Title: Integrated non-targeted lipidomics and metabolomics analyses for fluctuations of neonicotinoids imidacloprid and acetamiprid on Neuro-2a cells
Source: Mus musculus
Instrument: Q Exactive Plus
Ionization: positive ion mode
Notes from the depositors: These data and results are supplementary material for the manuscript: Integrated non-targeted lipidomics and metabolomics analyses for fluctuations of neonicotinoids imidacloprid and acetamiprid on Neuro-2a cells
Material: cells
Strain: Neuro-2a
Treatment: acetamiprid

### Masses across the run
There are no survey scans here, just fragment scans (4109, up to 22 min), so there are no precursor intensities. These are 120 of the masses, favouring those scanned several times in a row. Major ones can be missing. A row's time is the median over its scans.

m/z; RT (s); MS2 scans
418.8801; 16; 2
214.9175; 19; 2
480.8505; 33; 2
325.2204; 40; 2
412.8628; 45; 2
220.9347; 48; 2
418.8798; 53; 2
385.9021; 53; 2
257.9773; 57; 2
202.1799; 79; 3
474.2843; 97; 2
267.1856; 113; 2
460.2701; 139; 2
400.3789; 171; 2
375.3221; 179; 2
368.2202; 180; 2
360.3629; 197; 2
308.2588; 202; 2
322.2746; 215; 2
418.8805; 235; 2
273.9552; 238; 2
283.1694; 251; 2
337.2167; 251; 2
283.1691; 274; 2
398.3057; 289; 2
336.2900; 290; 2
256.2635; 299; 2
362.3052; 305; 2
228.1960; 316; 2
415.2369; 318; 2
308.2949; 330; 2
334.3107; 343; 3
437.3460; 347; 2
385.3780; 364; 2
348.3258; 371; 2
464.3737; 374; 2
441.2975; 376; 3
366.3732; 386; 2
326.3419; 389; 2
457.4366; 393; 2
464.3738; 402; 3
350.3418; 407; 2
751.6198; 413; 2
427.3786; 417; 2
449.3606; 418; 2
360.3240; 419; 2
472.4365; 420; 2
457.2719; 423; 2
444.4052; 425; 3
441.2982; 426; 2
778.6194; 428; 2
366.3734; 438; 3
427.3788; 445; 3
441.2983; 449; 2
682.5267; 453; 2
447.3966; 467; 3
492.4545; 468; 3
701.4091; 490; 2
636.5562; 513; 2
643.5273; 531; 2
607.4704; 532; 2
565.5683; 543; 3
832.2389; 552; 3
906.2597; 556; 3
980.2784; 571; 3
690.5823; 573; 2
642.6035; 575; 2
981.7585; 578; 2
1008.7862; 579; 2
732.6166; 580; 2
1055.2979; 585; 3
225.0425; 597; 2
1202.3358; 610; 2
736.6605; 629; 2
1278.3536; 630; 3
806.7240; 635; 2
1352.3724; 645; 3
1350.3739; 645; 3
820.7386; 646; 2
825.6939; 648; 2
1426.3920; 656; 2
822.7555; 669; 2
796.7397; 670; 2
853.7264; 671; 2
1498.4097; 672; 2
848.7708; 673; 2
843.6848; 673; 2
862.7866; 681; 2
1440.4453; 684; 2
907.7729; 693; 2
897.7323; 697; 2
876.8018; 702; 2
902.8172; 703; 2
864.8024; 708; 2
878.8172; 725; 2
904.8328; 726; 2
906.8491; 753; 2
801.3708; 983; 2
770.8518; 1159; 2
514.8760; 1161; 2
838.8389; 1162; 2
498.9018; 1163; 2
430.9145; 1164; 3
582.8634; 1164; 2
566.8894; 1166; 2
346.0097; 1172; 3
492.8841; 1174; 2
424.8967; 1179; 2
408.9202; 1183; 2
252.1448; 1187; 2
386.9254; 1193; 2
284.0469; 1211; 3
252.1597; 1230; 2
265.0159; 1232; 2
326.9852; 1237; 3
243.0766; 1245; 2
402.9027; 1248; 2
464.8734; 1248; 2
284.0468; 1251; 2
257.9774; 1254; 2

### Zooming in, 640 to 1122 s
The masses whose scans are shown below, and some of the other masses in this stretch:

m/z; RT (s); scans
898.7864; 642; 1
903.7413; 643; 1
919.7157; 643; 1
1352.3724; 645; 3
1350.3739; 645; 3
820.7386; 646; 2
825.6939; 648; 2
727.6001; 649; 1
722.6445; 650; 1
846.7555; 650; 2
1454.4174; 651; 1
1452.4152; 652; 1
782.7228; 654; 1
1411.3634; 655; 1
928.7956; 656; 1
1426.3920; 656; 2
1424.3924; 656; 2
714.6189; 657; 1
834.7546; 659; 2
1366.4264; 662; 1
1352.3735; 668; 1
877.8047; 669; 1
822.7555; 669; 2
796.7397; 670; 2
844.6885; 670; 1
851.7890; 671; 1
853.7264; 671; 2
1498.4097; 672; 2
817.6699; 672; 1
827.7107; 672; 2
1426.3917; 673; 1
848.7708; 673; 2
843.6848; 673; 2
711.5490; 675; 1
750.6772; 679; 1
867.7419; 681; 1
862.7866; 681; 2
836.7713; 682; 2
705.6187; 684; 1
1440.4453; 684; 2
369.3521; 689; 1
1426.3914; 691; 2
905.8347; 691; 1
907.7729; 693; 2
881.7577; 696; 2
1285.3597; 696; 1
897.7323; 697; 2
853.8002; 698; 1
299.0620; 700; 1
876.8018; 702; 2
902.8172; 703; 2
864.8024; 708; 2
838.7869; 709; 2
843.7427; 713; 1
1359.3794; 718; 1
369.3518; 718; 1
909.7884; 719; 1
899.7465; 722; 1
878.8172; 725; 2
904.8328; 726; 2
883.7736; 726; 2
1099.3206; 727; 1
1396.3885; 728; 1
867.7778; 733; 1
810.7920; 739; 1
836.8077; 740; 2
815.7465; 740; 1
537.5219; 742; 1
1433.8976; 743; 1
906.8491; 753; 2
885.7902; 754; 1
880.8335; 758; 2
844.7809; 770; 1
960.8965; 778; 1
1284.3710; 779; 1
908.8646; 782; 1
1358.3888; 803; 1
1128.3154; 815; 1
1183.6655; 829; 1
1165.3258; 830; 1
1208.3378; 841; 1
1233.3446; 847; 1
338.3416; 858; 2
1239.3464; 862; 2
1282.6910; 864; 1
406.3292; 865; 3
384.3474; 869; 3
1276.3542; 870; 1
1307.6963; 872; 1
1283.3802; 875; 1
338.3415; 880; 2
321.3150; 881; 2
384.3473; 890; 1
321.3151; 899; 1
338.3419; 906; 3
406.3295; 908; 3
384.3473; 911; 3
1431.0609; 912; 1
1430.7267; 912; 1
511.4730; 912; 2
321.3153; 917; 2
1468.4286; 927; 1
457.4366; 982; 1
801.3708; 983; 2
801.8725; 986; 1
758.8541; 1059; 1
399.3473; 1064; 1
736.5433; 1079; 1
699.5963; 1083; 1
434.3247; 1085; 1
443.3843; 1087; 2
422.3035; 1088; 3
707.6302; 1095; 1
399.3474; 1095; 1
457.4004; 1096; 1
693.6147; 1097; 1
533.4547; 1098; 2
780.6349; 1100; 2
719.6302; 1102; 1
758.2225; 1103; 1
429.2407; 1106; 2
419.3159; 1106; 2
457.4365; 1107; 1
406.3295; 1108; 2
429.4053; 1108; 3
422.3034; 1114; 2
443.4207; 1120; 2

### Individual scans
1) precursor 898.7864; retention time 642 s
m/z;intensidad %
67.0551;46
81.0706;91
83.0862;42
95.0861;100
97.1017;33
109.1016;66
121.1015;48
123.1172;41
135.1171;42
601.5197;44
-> Level 3: TG 54:5 | C57H100O6 | [M+NH4]+. Sum composition; the individual chains are not resolved.
Peak assignments: 67.0551 C5H7+; 81.0706 C6H9+; 83.0862 C6H11+; 95.0861 C7H11+; 97.1017 C7H13+; 109.1016 C8H13+; 121.1015 C9H13+; 135.1171 C10H15+; 601.5197 C39H69O4+

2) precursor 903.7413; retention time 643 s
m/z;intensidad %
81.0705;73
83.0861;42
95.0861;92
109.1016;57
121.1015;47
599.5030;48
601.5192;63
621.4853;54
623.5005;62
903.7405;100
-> Elutes with scan 1, and the two masses fit one molecule, C57H100O6, as [M+NH4]+ there and [M+Na]+ here. So this ion is probably C57H100NaO6+.
Peak assignments: 81.0705 C6H9+; 83.0861 C6H11+; 95.0861 C7H11+; 109.1016 C8H13+; 121.1015 C9H13+; 621.4853 C39H66NaO4+; 903.7405 precursor

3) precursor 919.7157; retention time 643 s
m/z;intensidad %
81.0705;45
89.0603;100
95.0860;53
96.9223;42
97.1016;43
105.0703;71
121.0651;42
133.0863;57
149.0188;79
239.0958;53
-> Comes out with scan 1, and together they fit one molecule, C57H100O6, as [M+NH4]+ there and [M+K]+ here. The ion is then C57H100KO6+.
Peak assignments: 81.0705 C6H9+; 95.0860 C7H11+; 97.1016 C7H13+; 105.0703 C8H9+; 121.0651 C8H9O+

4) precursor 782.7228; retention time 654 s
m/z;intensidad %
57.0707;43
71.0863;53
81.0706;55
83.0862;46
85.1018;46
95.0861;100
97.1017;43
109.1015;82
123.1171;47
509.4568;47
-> Ion formula C48H96NO6+; adduct and structure open. (p = 0.99). Likely class: Glycerolipids.
Peak assignments: 57.0707 C4H9+; 71.0863 C5H11+; 81.0706 C6H9+; 83.0862 C6H11+; 85.1018 C6H13+; 95.0861 C7H11+; 97.1017 C7H13+; 109.1015 C8H13+; 509.4568 C32H61O4+

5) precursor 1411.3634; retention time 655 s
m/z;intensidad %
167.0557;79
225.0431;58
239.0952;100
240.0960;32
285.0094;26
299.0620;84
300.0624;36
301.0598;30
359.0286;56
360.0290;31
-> Likely siloxane background ion. (p = 0.95)

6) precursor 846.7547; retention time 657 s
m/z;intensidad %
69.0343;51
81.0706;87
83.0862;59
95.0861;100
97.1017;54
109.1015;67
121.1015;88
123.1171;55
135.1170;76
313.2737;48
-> Lipid: TG 50:3 (C53H96O6, [M+NH4]+).
Peak assignments: 69.0343 C4H5O+; 81.0706 C6H9+; 83.0862 C6H11+; 95.0861 C7H11+; 97.1017 C7H13+; 109.1015 C8H13+; 121.1015 C9H13+; 135.1170 C10H15+; 313.2737 C19H37O3+

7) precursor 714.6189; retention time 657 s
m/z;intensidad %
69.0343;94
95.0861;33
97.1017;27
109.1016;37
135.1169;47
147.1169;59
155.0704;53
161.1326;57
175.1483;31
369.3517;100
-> Ion formula C49H80NO2+; adduct and structure open. (p = 0.97). Likely class: Steroids and steroid derivatives.
Peak assignments: 69.0343 C4H5O+; 95.0861 C7H11+; 97.1017 C7H13+; 109.1016 C8H13+; 135.1169 C10H15+; 147.1169 C11H15+; 161.1326 C12H17+; 175.1483 C13H19+; 369.3517 C27H45+

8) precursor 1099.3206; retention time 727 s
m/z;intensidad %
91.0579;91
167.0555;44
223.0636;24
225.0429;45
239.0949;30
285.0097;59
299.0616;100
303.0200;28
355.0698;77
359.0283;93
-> Likely siloxane background ion. (p = 0.95)

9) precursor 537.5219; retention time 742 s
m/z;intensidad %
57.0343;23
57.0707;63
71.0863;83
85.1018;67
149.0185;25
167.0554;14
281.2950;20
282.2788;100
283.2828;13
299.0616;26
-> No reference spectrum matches. No formula scored well. Small ions: 85.1018 C6H13+, 71.0863 C5H11+, 57.0707 C4H9+, 57.0343 C3H5O+.

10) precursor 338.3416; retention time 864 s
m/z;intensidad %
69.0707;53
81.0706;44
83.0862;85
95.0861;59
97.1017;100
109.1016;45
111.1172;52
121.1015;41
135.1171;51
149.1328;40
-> Ion formula C22H44NO+; adduct and structure open. (p = 1.00).
Peak assignments: 69.0707 C5H9+; 81.0706 C6H9+; 83.0862 C6H11+; 95.0861 C7H11+; 97.1017 C7H13+; 109.1016 C8H13+; 111.1172 C8H15+; 121.1015 C9H13+; 135.1171 C10H15+; 149.1328 C11H17+

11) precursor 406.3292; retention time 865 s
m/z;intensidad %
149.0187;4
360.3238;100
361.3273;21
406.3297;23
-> Ion formula C23H45NNaO3+; adduct and structure open. This ion alone may not settle the call. (p = 0.96).
Peak assignments: 360.3238 C22H43NNaO+ (loss of CH2O2); 406.3297 precursor

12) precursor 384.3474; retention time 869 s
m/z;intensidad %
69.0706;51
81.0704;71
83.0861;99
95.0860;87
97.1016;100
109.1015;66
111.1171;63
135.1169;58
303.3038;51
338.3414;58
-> Likely formula C23H45NO3 ([M+H]+, ion C23H46NO3+). (p = 0.96).
Peak assignments: 69.0706 C5H9+; 81.0704 C6H9+; 83.0861 C6H11+; 95.0860 C7H11+; 97.1016 C7H13+; 109.1015 C8H13+; 111.1171 C8H15+; 135.1169 C10H15+

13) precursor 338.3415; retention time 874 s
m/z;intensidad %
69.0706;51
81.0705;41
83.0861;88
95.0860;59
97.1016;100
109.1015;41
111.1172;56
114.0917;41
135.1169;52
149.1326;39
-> Ion formula C22H44NO+; adduct and structure open. (p = 1.00). Likely class: Fatty Acyls.
Peak assignments: 69.0706 C5H9+; 81.0705 C6H9+; 83.0861 C6H11+; 95.0860 C7H11+; 97.1016 C7H13+; 109.1015 C8H13+; 111.1172 C8H15+; 114.0917 C6H12NO+; 135.1169 C10H15+; 149.1326 C11H17+

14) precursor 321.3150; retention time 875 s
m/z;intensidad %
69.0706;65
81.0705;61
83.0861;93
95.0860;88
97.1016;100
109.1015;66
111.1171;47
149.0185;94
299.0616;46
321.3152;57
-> Ion formula C22H41O+; adduct and structure open. (p = 0.99).
Peak assignments: 69.0706 C5H9+; 81.0705 C6H9+; 83.0861 C6H11+; 95.0860 C7H11+; 97.1016 C7H13+; 109.1015 C8H13+; 111.1171 C8H15+; 321.3152 precursor

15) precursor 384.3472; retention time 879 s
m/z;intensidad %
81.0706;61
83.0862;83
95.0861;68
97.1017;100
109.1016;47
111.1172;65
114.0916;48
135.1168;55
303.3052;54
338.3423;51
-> Likely formula C23H45NO3 ([M+H]+, ion C23H46NO3+). (p = 0.96).
Peak assignments: 81.0706 C6H9+; 83.0862 C6H11+; 95.0861 C7H11+; 97.1017 C7H13+; 109.1016 C8H13+; 111.1172 C8H15+; 114.0916 C6H12NO+; 135.1168 C10H15+; 303.3052 C22H39+; 338.3423 C22H44NO+ (loss of CH2O2)

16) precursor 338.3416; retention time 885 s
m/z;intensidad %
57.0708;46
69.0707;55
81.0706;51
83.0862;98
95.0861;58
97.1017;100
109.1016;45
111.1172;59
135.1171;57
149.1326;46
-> Ion formula C22H44NO+; adduct and structure open. (p = 0.99). Likely class: Fatty Acyls.
Peak assignments: 57.0708 C4H9+; 69.0707 C5H9+; 81.0706 C6H9+; 83.0862 C6H11+; 95.0861 C7H11+; 97.1017 C7H13+; 109.1016 C8H13+; 111.1172 C8H15+; 135.1171 C10H15+; 149.1326 C11H17+

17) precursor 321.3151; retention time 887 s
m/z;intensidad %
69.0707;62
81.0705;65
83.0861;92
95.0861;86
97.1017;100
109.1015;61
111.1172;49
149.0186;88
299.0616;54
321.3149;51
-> Ion formula C22H41O+; adduct and structure open. (p = 0.99).
Peak assignments: 69.0707 C5H9+; 81.0705 C6H9+; 83.0861 C6H11+; 95.0861 C7H11+; 97.1017 C7H13+; 109.1015 C8H13+; 111.1172 C8H15+; 321.3149 precursor

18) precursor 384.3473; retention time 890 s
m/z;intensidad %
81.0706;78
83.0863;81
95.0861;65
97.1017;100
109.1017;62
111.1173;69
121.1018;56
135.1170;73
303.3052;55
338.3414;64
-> Likely formula C23H45NO3 ([M+H]+, ion C23H46NO3+). (p = 0.96).
Peak assignments: 81.0706 C6H9+; 83.0863 C6H11+; 95.0861 C7H11+; 97.1017 C7H13+; 109.1017 C8H13+; 111.1173 C8H15+; 121.1018 C9H13+; 135.1170 C10H15+; 303.3052 C22H39+

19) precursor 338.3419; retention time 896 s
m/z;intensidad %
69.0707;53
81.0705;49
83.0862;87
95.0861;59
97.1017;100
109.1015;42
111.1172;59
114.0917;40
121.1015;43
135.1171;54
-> Lipid FA 22:1 amide (C22H43NO, [M+H]+), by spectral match. Double-bond position and branching are not determined. Class: fatty acid amide.
Peak assignments: 69.0707 C5H9+; 81.0705 C6H9+; 83.0862 C6H11+; 95.0861 C7H11+; 97.1017 C7H13+; 109.1015 C8H13+; 111.1172 C8H15+; 114.0917 C6H12NO+; 121.1015 C9H13+; 135.1171 C10H15+

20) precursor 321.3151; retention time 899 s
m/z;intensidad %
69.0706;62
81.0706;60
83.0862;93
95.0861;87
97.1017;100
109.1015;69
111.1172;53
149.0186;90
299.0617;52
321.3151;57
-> Ion formula C22H41O+; adduct and structure open. (p = 0.99).
Peak assignments: 69.0706 C5H9+; 81.0706 C6H9+; 83.0862 C6H11+; 95.0861 C7H11+; 97.1017 C7H13+; 109.1015 C8H13+; 111.1172 C8H15+; 321.3151 precursor

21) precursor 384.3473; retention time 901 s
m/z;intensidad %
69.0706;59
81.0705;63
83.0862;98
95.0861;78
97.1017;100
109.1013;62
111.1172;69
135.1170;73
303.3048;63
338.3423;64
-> Likely formula C23H45NO3 ([M+H]+, ion C23H46NO3+). (p = 0.95).
Peak assignments: 69.0706 C5H9+; 81.0705 C6H9+; 83.0862 C6H11+; 95.0861 C7H11+; 97.1017 C7H13+; 109.1013 C8H13+; 111.1172 C8H15+; 135.1170 C10H15+; 303.3048 C22H39+; 338.3423 C22H44NO+ (loss of CH2O2)

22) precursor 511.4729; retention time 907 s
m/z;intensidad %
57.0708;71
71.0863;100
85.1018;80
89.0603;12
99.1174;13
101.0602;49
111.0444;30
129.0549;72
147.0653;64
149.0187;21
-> Ion formula C32H63O4+; adduct and structure open. (p = 0.98). Likely class: Fatty Acyls.
Peak assignments: 57.0708 C4H9+; 71.0863 C5H11+; 85.1018 C6H13+; 99.1174 C7H15+; 101.0602 C5H9O2+; 111.0444 C6H7O2+; 129.0549 C6H9O3+; 147.0653 C6H11O4+

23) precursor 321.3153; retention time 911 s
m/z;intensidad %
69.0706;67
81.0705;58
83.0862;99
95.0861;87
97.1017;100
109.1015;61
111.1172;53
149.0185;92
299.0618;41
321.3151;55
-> Ion formula C22H41O+; adduct and structure open. (p = 0.99).
Peak assignments: 69.0706 C5H9+; 81.0705 C6H9+; 83.0862 C6H11+; 95.0861 C7H11+; 97.1017 C7H13+; 109.1015 C8H13+; 111.1172 C8H15+; 321.3151 precursor

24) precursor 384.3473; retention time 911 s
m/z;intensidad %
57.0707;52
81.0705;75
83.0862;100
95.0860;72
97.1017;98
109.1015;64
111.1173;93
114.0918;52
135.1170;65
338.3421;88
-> Likely formula C23H45NO3 ([M+H]+, ion C23H46NO3+). (p = 0.85).
Possible structures for C23H45NO3 [M+H]+ (probability): 23-amino-23-oxotricosanoic acid, NC(=O)CCCCCCCCCCCCCCCCCCCCCC(=O)O: 10%; something else: 90%
Peak assignments: 57.0707 C4H9+; 81.0705 C6H9+; 83.0862 C6H11+; 95.0860 C7H11+; 97.1017 C7H13+; 109.1015 C8H13+; 111.1173 C8H15+; 114.0918 C6H12NO+; 135.1170 C10H15+; 338.3421 C22H44NO+ (loss of CH2O2)

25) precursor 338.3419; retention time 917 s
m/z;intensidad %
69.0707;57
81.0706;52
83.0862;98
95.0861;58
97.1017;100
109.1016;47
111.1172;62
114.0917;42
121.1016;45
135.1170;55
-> Ion formula C22H44NO+; adduct and structure open. (p = 0.98). Likely class: Fatty Acyls.
Peak assignments: 69.0707 C5H9+; 81.0706 C6H9+; 83.0862 C6H11+; 95.0861 C7H11+; 97.1017 C7H13+; 109.1016 C8H13+; 111.1172 C8H15+; 114.0917 C6H12NO+; 121.1016 C9H13+; 135.1170 C10H15+

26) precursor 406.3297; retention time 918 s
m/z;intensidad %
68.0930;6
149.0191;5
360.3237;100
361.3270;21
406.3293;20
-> Ion formula C23H45NNaO3+; adduct and structure open. This ion alone may not settle the call. (p = 0.97).
Peak assignments: 360.3237 C22H43NNaO+ (loss of CH2O2); 406.3293 precursor

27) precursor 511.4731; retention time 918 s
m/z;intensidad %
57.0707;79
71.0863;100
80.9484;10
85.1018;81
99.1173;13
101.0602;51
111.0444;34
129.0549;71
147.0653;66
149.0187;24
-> Ion formula C32H63O4+; adduct and structure open. (p = 0.98). Likely class: Fatty Acyls.
Peak assignments: 57.0707 C4H9+; 71.0863 C5H11+; 85.1018 C6H13+; 99.1173 C7H15+; 101.0602 C5H9O2+; 111.0444 C6H7O2+; 129.0549 C6H9O3+; 147.0653 C6H11O4+

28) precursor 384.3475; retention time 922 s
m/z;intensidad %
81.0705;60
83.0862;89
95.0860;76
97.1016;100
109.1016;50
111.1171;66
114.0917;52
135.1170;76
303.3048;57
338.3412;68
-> Likely formula C23H45NO3 ([M+H]+, ion C23H46NO3+). (p = 0.96).
Peak assignments: 81.0705 C6H9+; 83.0862 C6H11+; 95.0860 C7H11+; 97.1016 C7H13+; 109.1016 C8H13+; 111.1171 C8H15+; 114.0917 C6H12NO+; 135.1170 C10H15+; 303.3048 C22H39+

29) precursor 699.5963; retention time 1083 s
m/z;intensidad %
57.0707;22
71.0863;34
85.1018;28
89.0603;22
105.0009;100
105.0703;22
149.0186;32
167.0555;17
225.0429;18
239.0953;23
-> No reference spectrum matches. No formula scored well. Small ions: 105.0703 C8H9+, 89.0603 C4H9O2+, 85.1018 C6H13+, 71.0863 C5H11+, 57.0707 C4H9+. Possible markers: 89.0603 (polyethylene glycol unit).

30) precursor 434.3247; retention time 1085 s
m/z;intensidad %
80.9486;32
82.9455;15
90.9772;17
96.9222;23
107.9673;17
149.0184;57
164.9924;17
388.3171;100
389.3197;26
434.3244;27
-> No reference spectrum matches. No formula scored well.

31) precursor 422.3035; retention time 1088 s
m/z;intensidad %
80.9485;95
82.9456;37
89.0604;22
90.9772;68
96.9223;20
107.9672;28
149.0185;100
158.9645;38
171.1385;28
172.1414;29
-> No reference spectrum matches. No formula scored well. Small ions: 171.1385 C10H19O2+, 89.0604 C4H9O2+. Possible markers: 89.0604 (polyethylene glycol unit).

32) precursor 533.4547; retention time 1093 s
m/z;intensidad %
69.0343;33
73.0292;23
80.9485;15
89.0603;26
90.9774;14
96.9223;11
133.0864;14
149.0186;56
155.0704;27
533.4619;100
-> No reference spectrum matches. No formula scored well. Small ions: 133.0864 C6H13O3+, 89.0603 C4H9O2+, 73.0292 C3H5O2+, 69.0343 C4H5O+. Possible markers: 133.0864 (polyethylene glycol unit), 89.0603 (polyethylene glycol unit).

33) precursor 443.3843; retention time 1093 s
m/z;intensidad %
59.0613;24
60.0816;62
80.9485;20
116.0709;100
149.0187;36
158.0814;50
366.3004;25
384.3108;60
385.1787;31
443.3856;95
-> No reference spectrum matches. Formula candidates: C25H51N2O4+ 0.61. The first would be C25H50N2O4 as [M+H]+. Assuming C25H51N2O4+: assigned ions: 384.3108 C22H42NO4+, 366.3004 C22H40NO3+, 158.0814 C7H12NO3+, 116.0709 C5H10NO2+, 60.0816 C3H10N+, 59.0613 C2H7N2+.

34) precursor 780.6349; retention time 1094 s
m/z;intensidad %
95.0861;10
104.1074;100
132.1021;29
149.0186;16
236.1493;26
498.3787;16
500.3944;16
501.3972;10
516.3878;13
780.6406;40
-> Likely formula C46H85NO8 ([M+H]+, ion C46H86NO8+). (p = 0.73).
Peak assignments: 95.0861 C7H11+; 104.1074 C5H14NO+; 132.1021 C6H14NO2+; 236.1493 C10H22NO5+; 498.3787 C28H52NO6+; 500.3944 C28H54NO6+; 780.6406 precursor

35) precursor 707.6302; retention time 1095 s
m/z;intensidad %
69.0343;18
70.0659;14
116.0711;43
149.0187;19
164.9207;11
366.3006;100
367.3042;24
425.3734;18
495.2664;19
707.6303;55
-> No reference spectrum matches. Formula candidates: C43H83N2O5+ 0.74. Assuming C43H83N2O5+: assigned product ions: 366.3006 C22H40NO3+, 116.0711 C5H10NO2+, 70.0659 C4H8N+, 69.0343 C4H5O+.

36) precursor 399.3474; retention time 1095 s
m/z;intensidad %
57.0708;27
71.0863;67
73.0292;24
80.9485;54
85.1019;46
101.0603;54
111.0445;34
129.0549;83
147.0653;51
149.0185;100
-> Likely formula C24H46O4 ([M+H]+, ion C24H47O4+). (p = 0.98). Likely class: Fatty Acyls.
Possible structures for C24H46O4 [M+H]+ (probability): bis(7-methyloctyl) hexanedioate, CC(C)CCCCCCOC(=O)CCCCC(=O)OCCCCCCC(C)C: 17%; 6-(16-methylheptadecoxy)-6-oxohexanoic acid, CC(C)CCCCCCCCCCCCCCCOC(=O)CCCCC(=O)O: 5%; dinonyl hexanedioate, CCCCCCCCCOC(=O)CCCCC(=O)OCCCCCCCCC: 3%; 6-octadecoxy-6-oxohexanoic acid, CCCCCCCCCCCCCCCCCCOC(=O)CCCCC(=O)O: 3%; something else: 72%
Peak assignments: 57.0708 C4H9+; 71.0863 C5H11+; 73.0292 C3H5O2+; 85.1019 C6H13+; 101.0603 C5H9O2+; 111.0445 C6H7O2+; 129.0549 C6H9O3+; 147.0653 C6H11O4+

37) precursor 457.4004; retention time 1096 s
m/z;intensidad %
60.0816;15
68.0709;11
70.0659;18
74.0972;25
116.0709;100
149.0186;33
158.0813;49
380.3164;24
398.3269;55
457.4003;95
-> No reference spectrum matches. Formula candidates: C26H53N2O4+ 0.47. Small ions: 116.0709 C5H10NO2+, 74.0972 C4H12N+, 70.0659 C4H8N+, 60.0816 C3H10N+. Possible markers: 70.0659 (proline immonium).

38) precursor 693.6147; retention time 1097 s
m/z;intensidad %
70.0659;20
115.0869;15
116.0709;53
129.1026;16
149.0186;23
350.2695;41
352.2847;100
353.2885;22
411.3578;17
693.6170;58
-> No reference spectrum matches. Formula candidates: C42H81N2O5+ 0.69. Assuming C42H81N2O5+: assigned ions: 411.3578 C24H47N2O3+, 352.2847 C21H38NO3+, 350.2695 C21H36NO3+, 129.1026 C6H13N2O+, 116.0709 C5H10NO2+, 115.0869 C5H11N2O+, 70.0659 C4H8N+.

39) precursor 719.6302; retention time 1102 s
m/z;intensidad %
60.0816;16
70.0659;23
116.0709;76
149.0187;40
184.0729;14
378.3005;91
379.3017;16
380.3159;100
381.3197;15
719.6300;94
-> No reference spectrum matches. Formula candidates: C44H83N2O5+ 0.44. Small ions: 116.0709 C5H10NO2+, 70.0659 C4H8N+, 60.0816 C3H10N+. Possible markers: 70.0659 (proline immonium).

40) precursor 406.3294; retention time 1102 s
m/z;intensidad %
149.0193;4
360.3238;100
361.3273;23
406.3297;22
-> Best ion formula, uncertain: C23H45NNaO3+. A better scan would help confirm this. (p = 0.77).
Possible structures for C23H45NO3 [M+Na]+ (probability): Serinolamide A, CCCCCCCCCCCCCC=CCCC(=O)N(C)C(CO)COC: 19%; 11-(dodecanoylamino)undecanoic acid, CCCCCCCCCCCC(=O)NCCCCCCCCCCC(=O)O: 3%; something else: 78%
Peak assignments: 360.3238 C22H43NNaO+ (loss of CH2O2); 406.3297 precursor

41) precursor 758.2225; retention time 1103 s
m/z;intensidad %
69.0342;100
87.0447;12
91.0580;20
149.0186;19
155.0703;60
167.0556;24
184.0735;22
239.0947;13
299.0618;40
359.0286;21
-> Likely siloxane background ion. (p = 0.95)

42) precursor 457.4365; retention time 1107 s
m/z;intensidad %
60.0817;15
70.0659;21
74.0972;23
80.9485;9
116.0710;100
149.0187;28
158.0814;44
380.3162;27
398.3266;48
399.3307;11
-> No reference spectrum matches. No formula scored well. Small ions: 116.0710 C5H10NO2+, 74.0972 C4H12N+, 70.0659 C4H8N+, 60.0817 C3H10N+. Possible markers: 70.0659 (proline immonium).

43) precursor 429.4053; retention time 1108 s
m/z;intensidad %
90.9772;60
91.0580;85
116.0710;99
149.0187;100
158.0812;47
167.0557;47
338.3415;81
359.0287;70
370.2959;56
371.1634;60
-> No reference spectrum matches. No formula scored well. Small ions: 116.0710 C5H10NO2+.

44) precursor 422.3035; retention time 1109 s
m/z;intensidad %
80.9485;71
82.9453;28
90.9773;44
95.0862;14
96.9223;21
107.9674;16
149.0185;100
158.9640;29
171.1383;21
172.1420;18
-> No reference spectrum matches. No formula scored well. Small ions: 95.0862 C7H11+.

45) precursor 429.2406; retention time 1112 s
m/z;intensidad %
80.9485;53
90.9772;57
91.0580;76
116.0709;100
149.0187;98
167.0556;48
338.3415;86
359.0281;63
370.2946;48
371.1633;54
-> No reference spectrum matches. No formula scored well. Small ions: 116.0709 C5H10NO2+.

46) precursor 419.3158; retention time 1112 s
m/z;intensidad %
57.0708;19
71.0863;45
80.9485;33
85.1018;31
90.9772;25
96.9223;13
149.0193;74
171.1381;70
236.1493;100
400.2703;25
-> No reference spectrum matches. No formula scored well. Small ions: 85.1018 C6H13+, 71.0863 C5H11+, 57.0708 C4H9+.

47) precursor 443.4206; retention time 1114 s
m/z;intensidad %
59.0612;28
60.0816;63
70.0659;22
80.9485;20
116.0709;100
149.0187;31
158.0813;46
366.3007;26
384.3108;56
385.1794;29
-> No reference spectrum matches. No formula scored well. Small ions: 116.0709 C5H10NO2+, 70.0659 C4H8N+, 60.0816 C3H10N+, 59.0612 C2H7N2+. Possible markers: 70.0659 (proline immonium).

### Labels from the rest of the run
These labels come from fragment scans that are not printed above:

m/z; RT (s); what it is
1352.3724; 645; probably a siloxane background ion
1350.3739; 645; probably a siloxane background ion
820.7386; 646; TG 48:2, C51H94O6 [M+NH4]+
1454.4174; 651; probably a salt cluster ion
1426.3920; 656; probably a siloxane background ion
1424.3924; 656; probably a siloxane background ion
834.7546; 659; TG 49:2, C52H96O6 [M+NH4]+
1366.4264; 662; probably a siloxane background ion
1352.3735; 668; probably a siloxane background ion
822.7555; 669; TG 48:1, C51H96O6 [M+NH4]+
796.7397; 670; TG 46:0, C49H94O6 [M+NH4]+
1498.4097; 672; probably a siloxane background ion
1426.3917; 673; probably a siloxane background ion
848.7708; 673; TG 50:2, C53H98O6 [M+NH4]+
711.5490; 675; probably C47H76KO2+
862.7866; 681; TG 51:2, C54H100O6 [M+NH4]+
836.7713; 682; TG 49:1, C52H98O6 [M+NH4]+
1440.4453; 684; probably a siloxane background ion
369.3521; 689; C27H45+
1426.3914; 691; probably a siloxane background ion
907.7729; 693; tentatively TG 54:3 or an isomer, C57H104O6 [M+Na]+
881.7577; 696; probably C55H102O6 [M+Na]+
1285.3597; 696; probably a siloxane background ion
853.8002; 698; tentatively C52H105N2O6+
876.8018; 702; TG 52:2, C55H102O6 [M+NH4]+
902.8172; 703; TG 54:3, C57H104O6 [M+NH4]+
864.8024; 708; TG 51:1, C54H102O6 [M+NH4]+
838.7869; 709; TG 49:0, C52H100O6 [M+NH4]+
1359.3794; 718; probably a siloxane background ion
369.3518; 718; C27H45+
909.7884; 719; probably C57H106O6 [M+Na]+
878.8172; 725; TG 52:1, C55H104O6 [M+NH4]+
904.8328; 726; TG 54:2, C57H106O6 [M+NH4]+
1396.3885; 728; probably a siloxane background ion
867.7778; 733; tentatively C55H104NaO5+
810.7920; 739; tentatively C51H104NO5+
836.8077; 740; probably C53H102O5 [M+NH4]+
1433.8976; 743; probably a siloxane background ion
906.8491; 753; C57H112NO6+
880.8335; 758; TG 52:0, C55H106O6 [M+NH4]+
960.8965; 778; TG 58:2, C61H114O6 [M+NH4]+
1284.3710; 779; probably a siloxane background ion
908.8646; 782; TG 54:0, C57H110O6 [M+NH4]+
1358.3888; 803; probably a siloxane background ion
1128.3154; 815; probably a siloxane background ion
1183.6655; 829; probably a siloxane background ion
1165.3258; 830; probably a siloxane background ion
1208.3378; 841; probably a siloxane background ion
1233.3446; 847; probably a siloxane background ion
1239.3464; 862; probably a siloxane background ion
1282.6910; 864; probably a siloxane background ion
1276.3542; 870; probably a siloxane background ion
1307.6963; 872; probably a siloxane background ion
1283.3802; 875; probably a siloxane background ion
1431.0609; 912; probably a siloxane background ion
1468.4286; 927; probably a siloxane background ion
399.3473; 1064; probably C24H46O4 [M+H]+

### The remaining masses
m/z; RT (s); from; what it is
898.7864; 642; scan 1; TG 54:5, C57H100O6 [M+NH4]+
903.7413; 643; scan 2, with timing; probably [M+Na]+ of the molecule that gives 898.7864 (TG 54:5)
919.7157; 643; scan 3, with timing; probably [M+K]+ of the molecule that gives 898.7864 (TG 54:5)
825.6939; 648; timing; probably [M+Na]+ of the molecule that gives 820.7386 (TG 48:2)
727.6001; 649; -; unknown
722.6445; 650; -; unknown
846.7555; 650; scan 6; TG 50:3, C53H96O6 [M+NH4]+
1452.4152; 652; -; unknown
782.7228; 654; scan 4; C48H96NO6+
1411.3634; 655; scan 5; probably a siloxane background ion
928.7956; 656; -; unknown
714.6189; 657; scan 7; C49H80NO2+
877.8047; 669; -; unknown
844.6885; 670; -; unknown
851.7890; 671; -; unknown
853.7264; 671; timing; probably [M+Na]+ of the molecule that gives 848.7708 (TG 50:2)
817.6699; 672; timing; probably [M+K]+ of the molecule that gives 796.7397 (TG 46:0)
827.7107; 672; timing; probably [M+Na]+ of the molecule that gives 822.7555 (TG 48:1)
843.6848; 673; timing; probably [M+K]+ of the molecule that gives 822.7555 (TG 48:1)
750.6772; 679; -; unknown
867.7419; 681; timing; probably [M+Na]+ of the molecule that gives 862.7866 (TG 51:2)
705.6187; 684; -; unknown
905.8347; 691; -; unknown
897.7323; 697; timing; probably [M+K]+ of the molecule that gives 876.8018 (TG 52:2)
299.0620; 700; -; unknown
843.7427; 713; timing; probably [M+Na]+ of the molecule that gives 838.7869 (TG 49:0)
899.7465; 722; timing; probably [M+K]+ of the molecule that gives 878.8172 (TG 52:1)
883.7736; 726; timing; probably [M+Na]+ of the molecule that gives 878.8172 (TG 52:1)
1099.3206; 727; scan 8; probably a siloxane background ion
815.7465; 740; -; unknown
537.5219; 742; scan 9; unknown
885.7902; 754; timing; probably [M+Na]+ of the molecule that gives 880.8335 (TG 52:0)
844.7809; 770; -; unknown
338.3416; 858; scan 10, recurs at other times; C22H44NO+ (perhaps background, or a peak's tail)
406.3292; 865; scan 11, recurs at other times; probably C23H45NNaO3+ (perhaps background, or a peak's tail)
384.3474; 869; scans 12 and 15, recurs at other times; probably C23H45NO3 [M+H]+ (perhaps background, or a peak's tail)
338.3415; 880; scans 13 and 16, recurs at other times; C22H44NO+ (perhaps background, or a peak's tail)
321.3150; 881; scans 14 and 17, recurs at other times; C22H41O+ (perhaps background, or a peak's tail)
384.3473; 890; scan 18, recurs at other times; probably C23H45NO3 [M+H]+ (perhaps background, or a peak's tail)
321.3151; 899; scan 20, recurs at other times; C22H41O+ (perhaps background, or a peak's tail)
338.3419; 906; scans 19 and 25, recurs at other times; putatively FA 22:1 amide, C22H43NO [M+H]+, usually a lab contaminant (perhaps background, or a peak's tail)
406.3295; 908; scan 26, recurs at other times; probably C23H45NNaO3+ (perhaps background, or a peak's tail)
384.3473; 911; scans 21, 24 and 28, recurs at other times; probably C23H45NO3 [M+H]+ (perhaps background, or a peak's tail)
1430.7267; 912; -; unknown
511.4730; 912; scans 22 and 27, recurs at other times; C32H63O4+ (perhaps background, or a peak's tail)
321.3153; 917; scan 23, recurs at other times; C22H41O+ (perhaps background, or a peak's tail)
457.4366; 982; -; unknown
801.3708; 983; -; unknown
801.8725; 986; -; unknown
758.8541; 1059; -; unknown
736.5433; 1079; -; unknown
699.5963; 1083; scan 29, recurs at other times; unknown (perhaps background, or a peak's tail)
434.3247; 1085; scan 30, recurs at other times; unknown (perhaps background, or a peak's tail)
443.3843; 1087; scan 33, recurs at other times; unknown (perhaps background, or a peak's tail)
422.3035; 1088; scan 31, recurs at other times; unknown (perhaps background, or a peak's tail)
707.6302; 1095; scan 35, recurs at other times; unknown (perhaps background, or a peak's tail)
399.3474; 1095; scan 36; probably C24H46O4 [M+H]+
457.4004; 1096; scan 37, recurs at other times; unknown (perhaps background, or a peak's tail)
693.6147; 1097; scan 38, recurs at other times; unknown (perhaps background, or a peak's tail)
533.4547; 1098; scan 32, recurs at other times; unknown (perhaps background, or a peak's tail)
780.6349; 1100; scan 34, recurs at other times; probably C46H85NO8 [M+H]+ (perhaps background, or a peak's tail)
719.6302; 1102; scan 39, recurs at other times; unknown (perhaps background, or a peak's tail)
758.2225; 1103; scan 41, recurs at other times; probably a siloxane background ion (perhaps background, or a peak's tail)
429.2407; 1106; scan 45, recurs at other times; unknown (perhaps background, or a peak's tail)
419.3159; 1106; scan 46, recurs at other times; unknown (perhaps background, or a peak's tail)
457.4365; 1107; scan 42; unknown
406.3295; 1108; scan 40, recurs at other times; tentatively C23H45NNaO3+ (perhaps background, or a peak's tail)
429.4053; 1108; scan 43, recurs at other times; unknown (perhaps background, or a peak's tail)
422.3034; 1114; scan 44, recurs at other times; unknown (perhaps background, or a peak's tail)
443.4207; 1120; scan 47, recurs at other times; unknown (perhaps background, or a peak's tail)

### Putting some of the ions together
- At 642 s, 3 masses probably come from one molecule, TG 54:5 (C57H100O6): 898.7864 [M+NH4]+, 903.7413 [M+Na]+ and 919.7157 [M+K]+.
- At 646 s, 2 masses probably come from one molecule, TG 48:2 (C51H94O6): 820.7386 [M+NH4]+ and 825.6939 [M+Na]+.
- At 669 s, 3 masses probably come from one molecule, TG 48:1 (C51H96O6): 822.7555 [M+NH4]+, 827.7107 [M+Na]+ and 843.6848 [M+K]+.
- At 670 s, 2 masses probably come from one molecule, TG 46:0 (C49H94O6): 796.7397 [M+NH4]+ and 817.6699 [M+K]+.
- At 673 s, 2 masses probably come from one molecule, TG 50:2 (C53H98O6): 848.7708 [M+NH4]+ and 853.7264 [M+Na]+.
- At 681 s, 2 masses probably come from one molecule, TG 51:2 (C54H100O6): 862.7866 [M+NH4]+ and 867.7419 [M+Na]+.
- At 702 s, 2 masses probably come from one molecule, TG 52:2 (C55H102O6): 876.8018 [M+NH4]+ and 897.7323 [M+K]+.
- At 709 s, 2 masses probably come from one molecule, TG 49:0 (C52H100O6): 838.7869 [M+NH4]+ and 843.7427 [M+Na]+.
- At 725 s, 3 masses probably come from one molecule, TG 52:1 (C55H104O6): 878.8172 [M+NH4]+, 883.7736 [M+Na]+ and 899.7465 [M+K]+.
- At 758 s, 2 masses probably come from one molecule, TG 52:0 (C55H106O6): 880.8335 [M+NH4]+ and 885.7902 [M+Na]+.